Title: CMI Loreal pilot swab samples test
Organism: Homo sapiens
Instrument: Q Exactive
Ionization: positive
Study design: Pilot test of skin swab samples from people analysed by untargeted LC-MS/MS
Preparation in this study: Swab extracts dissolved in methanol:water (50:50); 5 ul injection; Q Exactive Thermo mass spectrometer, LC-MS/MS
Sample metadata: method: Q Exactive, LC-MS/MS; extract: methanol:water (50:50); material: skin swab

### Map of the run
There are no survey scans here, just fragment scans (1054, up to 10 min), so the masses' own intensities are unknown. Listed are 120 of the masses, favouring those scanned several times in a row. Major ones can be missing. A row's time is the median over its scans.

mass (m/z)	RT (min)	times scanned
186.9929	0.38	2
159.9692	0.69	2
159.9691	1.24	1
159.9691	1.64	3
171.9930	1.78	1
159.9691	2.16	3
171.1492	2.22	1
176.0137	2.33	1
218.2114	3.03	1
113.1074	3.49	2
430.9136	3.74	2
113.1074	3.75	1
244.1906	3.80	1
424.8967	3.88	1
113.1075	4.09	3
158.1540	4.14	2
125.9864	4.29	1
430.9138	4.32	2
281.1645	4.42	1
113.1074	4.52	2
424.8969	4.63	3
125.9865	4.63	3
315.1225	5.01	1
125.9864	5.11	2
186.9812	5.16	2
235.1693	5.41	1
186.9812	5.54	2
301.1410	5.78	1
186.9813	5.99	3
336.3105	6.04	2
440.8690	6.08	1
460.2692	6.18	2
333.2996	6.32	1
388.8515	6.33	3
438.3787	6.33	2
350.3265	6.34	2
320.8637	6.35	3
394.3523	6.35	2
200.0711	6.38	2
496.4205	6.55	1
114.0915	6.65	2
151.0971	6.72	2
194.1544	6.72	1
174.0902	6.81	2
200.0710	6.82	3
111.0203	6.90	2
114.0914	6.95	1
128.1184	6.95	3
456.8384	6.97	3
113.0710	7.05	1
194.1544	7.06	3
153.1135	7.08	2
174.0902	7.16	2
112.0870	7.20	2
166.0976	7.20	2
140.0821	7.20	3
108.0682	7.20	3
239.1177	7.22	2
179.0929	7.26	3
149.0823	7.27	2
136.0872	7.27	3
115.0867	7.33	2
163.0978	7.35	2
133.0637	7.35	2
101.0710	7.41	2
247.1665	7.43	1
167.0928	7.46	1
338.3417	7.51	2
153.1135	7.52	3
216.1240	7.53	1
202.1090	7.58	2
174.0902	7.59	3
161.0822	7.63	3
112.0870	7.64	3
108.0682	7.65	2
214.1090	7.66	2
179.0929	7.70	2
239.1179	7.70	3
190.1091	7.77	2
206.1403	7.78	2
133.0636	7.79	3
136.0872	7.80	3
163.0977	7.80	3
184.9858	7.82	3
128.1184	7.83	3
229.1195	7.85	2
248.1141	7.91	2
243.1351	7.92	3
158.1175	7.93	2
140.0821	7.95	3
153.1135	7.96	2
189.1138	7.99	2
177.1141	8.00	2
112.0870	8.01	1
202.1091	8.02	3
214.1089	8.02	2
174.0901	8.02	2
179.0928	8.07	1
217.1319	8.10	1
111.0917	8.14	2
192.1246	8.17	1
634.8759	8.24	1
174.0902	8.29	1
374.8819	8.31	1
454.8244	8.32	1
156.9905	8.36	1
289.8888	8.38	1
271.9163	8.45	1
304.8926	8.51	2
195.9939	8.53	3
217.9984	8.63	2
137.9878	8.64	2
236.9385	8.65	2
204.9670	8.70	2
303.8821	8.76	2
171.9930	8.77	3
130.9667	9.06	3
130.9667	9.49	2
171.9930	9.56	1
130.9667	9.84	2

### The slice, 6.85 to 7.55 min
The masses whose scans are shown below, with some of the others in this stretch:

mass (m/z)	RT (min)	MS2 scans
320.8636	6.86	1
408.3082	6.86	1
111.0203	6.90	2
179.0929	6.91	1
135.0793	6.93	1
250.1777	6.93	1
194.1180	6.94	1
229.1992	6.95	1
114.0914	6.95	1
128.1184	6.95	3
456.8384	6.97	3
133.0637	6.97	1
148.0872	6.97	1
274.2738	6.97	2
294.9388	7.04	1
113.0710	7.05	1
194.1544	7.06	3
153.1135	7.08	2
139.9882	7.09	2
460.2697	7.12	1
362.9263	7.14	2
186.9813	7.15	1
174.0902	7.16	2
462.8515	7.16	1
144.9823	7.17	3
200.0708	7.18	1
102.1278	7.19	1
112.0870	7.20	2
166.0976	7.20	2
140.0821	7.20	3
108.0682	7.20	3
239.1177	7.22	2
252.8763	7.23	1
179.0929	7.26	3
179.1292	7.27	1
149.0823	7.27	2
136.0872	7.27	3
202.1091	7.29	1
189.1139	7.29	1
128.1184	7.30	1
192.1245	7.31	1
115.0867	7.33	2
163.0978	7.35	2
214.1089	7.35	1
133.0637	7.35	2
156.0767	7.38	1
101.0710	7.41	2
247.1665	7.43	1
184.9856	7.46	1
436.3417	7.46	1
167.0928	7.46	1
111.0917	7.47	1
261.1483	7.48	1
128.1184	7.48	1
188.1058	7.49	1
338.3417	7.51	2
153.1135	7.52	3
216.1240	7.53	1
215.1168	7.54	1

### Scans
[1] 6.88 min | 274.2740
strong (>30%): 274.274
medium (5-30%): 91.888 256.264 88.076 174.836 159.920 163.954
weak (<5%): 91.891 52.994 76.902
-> Composition C16H36NO2+; not identified further.

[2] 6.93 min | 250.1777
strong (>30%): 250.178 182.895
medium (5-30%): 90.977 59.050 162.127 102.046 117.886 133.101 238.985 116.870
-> Composition C13H25NNaO2+; not identified further. Another ion of the same compound would help confirm this.

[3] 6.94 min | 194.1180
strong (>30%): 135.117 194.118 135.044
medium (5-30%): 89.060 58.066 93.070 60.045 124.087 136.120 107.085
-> Ion formula probably C11H16NO2+. Estimated probability 0.80.
Assigned peaks:
- 58.066 C3H8N+
- 60.045 C2H6NO+
- 93.070 C7H9+
- 107.085 C8H11+ (C3H5NO2 lost)
- 135.044 C8H7O2+ (C3H9N lost)
- 135.117 C10H15+ (CHNO2 lost)
- 194.118 C11H16NO2+ (precursor)

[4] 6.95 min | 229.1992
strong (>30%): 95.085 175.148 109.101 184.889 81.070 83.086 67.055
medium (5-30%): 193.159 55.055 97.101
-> Composition C13H26NO2+; not identified further. The selected precursor is its M+1 isotope peak. Estimated probability 0.98.

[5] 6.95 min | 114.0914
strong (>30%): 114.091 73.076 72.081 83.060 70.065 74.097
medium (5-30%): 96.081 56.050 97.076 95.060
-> Ion C6H12NO+, likely [M+H]+ of C6H11NO; structure open. Estimated probability 0.77.
Assigned peaks:
- 56.050 C3H6N+ (C3H6O lost)
- 70.065 C4H8N+ (C2H4O lost)
- 72.081 C4H10N+ (C2H2O lost)
- 96.081 C6H10N+ (H2O lost)
- 114.091 C6H12NO+ (precursor)

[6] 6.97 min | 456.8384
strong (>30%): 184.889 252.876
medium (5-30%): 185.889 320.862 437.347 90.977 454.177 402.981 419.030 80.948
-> Reads as inorganic or metal-containing ion. Estimated probability 0.80.

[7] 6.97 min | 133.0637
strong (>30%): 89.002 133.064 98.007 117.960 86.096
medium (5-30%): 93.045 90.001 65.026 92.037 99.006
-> Small ions: 93.045 C5H5N2+, 86.096 C5H12N+. Commonly read as 86.096 (leucine or isoleucine immonium), though other structures fit.

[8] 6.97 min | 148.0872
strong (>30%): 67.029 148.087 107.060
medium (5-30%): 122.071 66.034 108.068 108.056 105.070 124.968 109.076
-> Tentative formulas, best first: C8H10N3+, score 0.71. Under C8H10N3+: assigned product ions: 122.071 C6H8N3+, 109.076 C6H9N2+, 108.056 C5H6N3+, 107.060 C6H7N2+, 67.029 C3H3N2+, 66.034 C4H4N+.

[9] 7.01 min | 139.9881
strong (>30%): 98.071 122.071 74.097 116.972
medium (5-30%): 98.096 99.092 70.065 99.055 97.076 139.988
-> Unknown.

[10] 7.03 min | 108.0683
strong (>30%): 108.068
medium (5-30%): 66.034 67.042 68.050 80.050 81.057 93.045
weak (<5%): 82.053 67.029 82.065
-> Precursor loses HCN to 81.057. Small ions: 93.045 C5H5N2+, 80.050 C5H6N+, 68.050 C4H6N+, 67.029 C3H3N2+, 66.034 C4H4N+.

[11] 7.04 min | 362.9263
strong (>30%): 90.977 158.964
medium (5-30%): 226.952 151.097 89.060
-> Reads as salt cluster ion. Estimated probability 0.94.

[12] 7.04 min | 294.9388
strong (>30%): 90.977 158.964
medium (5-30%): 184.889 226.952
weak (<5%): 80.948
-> Reads as salt cluster ion. Estimated probability 0.80.

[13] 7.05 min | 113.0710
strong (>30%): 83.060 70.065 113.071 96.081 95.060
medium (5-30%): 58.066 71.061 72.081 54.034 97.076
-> Ion C5H9N2O+, likely [M+H]+ of C5H8N2O; structure open. Estimated probability 0.76.
Assigned peaks:
- 54.034 C3H4N+ (C2H5NO lost)
- 58.066 C3H8N+ (C2HNO lost)
- 70.065 C4H8N+ (HNCO lost)
- 71.061 C3H7N2+ (C2H2O lost)
- 83.060 C4H7N2+ (CH2O lost)
- 95.060 C5H7N2+ (H2O lost)
- 113.071 C5H9N2O+ (precursor)

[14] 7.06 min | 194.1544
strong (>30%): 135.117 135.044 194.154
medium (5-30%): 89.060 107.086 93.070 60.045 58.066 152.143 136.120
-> Ion formula probably C12H20NO+. This spectrum alone may not be enough to confirm it. Estimated probability 0.71.
Assigned peaks:
- 58.066 C3H8N+
- 60.045 C2H6NO+
- 93.070 C7H9+
- 107.086 C8H11+ (C4H9NO lost)
- 135.117 C10H15+ (C2H5NO lost)
- 152.143 C10H18N+ (C2H2O lost)
- 194.154 C12H20NO+ (precursor)

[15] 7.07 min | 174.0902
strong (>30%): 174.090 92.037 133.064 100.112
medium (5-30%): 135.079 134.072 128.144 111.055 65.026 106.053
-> Small ions: 134.072 C7H8N3+, 100.112 C6H14N+.

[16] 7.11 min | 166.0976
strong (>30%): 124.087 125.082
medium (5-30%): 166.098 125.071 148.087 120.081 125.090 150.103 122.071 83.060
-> Ion C8H12N3O+, likely [M+H]+ of C8H11N3O; structure open. Estimated probability 0.89.
Assigned peaks:
- 83.060 C4H7N2+ (C4H5NO lost)
- 122.071 C6H8N3+ (C2H4O lost)
- 124.087 C6H10N3+ (C2H2O lost)
- 125.071 C6H9N2O+ (C2H3N lost)
- 148.087 C8H10N3+ (H2O lost)
- 166.098 C8H12N3O+ (precursor)
Structure candidates for C8H11N3O [M+H]+, most likely first:
- N-(2,5-dimethylpyrimidin-4-yl)acetamide, CC(=O)Nc1nc(C)ncc1C (in silico), p=0.09
- CC(=O)Nc1cnc(C)nc1C (in silico), p=0.04
- CC(=O)Nc1nc(C)cnc1C (in silico), p=0.04
- none of these, p=0.83

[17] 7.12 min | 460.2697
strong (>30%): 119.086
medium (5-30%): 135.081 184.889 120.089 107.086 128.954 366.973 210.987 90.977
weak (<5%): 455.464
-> Small ions: 135.081 C9H11O+, 119.086 C9H11+, 107.086 C8H11+.

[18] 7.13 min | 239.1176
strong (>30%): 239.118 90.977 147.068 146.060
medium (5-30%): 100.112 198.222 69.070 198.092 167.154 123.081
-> Ion formula probably C15H15N2O+. This spectrum alone may not be enough to confirm it.

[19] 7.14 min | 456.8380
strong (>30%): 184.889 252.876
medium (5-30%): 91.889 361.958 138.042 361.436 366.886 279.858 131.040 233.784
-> Reads as inorganic or metal-containing ion. Estimated probability 0.65.

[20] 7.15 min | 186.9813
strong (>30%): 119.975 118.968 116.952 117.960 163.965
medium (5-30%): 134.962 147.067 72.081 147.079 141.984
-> Reads as inorganic or metal-containing ion. Estimated probability 0.80.

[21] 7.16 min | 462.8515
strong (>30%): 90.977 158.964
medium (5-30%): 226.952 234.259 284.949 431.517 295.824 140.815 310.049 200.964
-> Likely salt cluster ion: C4H8O10Cl2Na6K+. Estimated probability 0.87.

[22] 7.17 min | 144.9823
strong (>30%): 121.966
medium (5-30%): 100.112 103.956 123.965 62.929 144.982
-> Reads as inorganic or metal-containing ion. Estimated probability 0.80.

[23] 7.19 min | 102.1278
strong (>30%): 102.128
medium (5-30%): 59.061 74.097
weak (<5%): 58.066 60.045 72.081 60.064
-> Composition C6H16N+; not identified further.

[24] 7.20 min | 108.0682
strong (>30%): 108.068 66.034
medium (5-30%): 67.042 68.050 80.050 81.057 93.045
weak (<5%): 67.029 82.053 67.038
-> Precursor loses HCN to 81.057. Small ions: 93.045 C5H5N2+, 80.050 C5H6N+, 68.050 C4H6N+, 67.029 C3H3N2+, 66.034 C4H4N+.

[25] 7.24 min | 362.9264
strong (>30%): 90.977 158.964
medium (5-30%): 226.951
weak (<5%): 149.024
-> Reads as salt cluster ion. Estimated probability 0.94.

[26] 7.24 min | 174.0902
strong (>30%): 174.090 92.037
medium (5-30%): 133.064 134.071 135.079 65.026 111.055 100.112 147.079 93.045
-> Precursor loses HCN to 147.079. Small ions: 134.071 C7H8N3+, 100.112 C6H14N+.

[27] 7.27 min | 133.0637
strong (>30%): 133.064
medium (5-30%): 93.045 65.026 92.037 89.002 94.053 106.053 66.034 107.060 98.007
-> Precursor loses HCN to 106.053. Small ions: 93.045 C5H5N2+, 66.034 C4H4N+.

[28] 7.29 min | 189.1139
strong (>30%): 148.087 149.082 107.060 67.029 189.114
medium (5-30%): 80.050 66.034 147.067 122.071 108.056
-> Ion formula probably C10H13N4+. Estimated probability 0.69.
Assigned peaks:
- 66.034 C4H4N+
- 67.029 C3H3N2+
- 80.050 C5H6N+
- 107.060 C6H7N2+ (C4H6N2 lost)
- 108.056 C5H6N3+ (C5H7N lost)
- 122.071 C6H8N3+ (C4H5N lost)
- 147.067 C7H7N4+ (C3H6 lost)
- 148.087 C8H10N3+ (C2H3N lost)
- 149.082 C7H9N4+ (C3H4 lost)
- 189.114 C10H13N4+ (precursor)

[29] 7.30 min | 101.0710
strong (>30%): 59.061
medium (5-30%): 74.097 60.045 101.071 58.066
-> Ion C4H9N2O+, likely [M+H]+ of C4H8N2O; structure open. Estimated probability 0.80.
Assigned peaks:
- 58.066 C3H8N+ (HNCO lost)
- 59.061 C2H7N2+ (C2H2O lost)
- 60.045 C2H6NO+ (C2H3N lost)
- 101.071 C4H9N2O+ (precursor)

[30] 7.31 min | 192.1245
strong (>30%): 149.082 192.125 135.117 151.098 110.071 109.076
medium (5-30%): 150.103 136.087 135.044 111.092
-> Ion formula probably C9H14N5+. Estimated probability 0.88.
Assigned peaks:
- 109.076 C6H9N2+ (C3H5N3 lost)
- 110.071 C5H8N3+ (C4H6N2 lost)
- 111.092 C6H11N2+ (C3H3N3 lost)
- 136.087 C7H10N3+ (C2H4N2 lost)
- 149.082 C7H9N4+ (C2H5N lost)
- 150.103 C8H12N3+ (CH2N2 lost)
- 151.098 C7H11N4+ (C2H3N lost)
- 192.125 C9H14N5+ (precursor)

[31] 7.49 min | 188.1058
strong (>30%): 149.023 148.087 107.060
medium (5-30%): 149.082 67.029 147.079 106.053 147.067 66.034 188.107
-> Small ions: 149.082 C7H9N4+, 148.087 C8H10N3+, 147.067 C7H7N4+, 66.034 C4H4N+.

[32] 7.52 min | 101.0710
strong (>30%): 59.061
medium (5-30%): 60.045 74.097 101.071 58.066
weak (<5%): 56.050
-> Ion C4H9N2O+, likely [M+H]+ of C4H8N2O; structure open. Estimated probability 0.80.
Assigned peaks:
- 56.050 C3H6N+ (CH3NO lost)
- 58.066 C3H8N+ (HNCO lost)
- 59.061 C2H7N2+ (C2H2O lost)
- 60.045 C2H6NO+ (C2H3N lost)
- 101.071 C4H9N2O+ (precursor)

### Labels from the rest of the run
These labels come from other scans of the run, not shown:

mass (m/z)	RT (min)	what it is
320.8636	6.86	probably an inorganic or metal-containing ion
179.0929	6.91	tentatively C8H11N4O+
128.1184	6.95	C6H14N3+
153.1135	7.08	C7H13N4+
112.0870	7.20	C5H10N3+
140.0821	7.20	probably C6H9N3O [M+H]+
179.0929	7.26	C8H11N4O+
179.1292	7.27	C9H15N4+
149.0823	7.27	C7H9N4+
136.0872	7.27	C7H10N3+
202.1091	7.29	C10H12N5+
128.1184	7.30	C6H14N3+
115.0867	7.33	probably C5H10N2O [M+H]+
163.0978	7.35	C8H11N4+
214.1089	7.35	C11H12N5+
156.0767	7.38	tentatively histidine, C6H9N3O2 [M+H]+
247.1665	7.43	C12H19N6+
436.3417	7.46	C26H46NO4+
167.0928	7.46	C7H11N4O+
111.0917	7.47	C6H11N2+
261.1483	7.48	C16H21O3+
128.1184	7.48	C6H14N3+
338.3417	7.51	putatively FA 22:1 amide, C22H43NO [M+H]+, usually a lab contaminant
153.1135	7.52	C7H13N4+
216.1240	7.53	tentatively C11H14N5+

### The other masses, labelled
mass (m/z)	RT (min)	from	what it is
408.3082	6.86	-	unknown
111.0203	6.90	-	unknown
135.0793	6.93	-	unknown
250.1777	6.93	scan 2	probably C13H25NNaO2+
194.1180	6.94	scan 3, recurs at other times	tentatively C11H16NO2+ (perhaps background, or a peak's tail)
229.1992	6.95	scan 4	perhaps an isotope peak of C13H26NO2+
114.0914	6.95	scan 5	probably C6H11NO [M+H]+
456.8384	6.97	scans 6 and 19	probably an inorganic or metal-containing ion
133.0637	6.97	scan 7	unknown
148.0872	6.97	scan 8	unknown
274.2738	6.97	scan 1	probably C16H36NO2+
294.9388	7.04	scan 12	probably a salt cluster ion
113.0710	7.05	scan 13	probably C5H8N2O [M+H]+
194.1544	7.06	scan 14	tentatively C12H20NO+
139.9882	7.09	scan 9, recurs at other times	unknown (perhaps background, or a peak's tail)
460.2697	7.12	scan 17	unknown
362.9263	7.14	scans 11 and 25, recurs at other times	probably a salt cluster ion (perhaps background, or a peak's tail)
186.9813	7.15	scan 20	probably an inorganic or metal-containing ion
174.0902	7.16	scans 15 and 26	unknown
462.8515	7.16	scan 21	probably a salt cluster ion
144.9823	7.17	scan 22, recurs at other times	probably an inorganic or metal-containing ion (perhaps background, or a peak's tail)
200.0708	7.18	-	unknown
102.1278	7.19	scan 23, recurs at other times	probably C6H16N+ (perhaps background, or a peak's tail)
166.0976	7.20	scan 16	probably C8H11N3O [M+H]+
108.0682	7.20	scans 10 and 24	unknown
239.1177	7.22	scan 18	tentatively C15H15N2O+
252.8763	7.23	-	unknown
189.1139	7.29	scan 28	tentatively C10H13N4+
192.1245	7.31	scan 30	tentatively C9H14N5+
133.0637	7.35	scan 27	unknown
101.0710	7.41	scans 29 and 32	probably C4H8N2O [M+H]+
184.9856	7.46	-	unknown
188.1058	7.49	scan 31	unknown
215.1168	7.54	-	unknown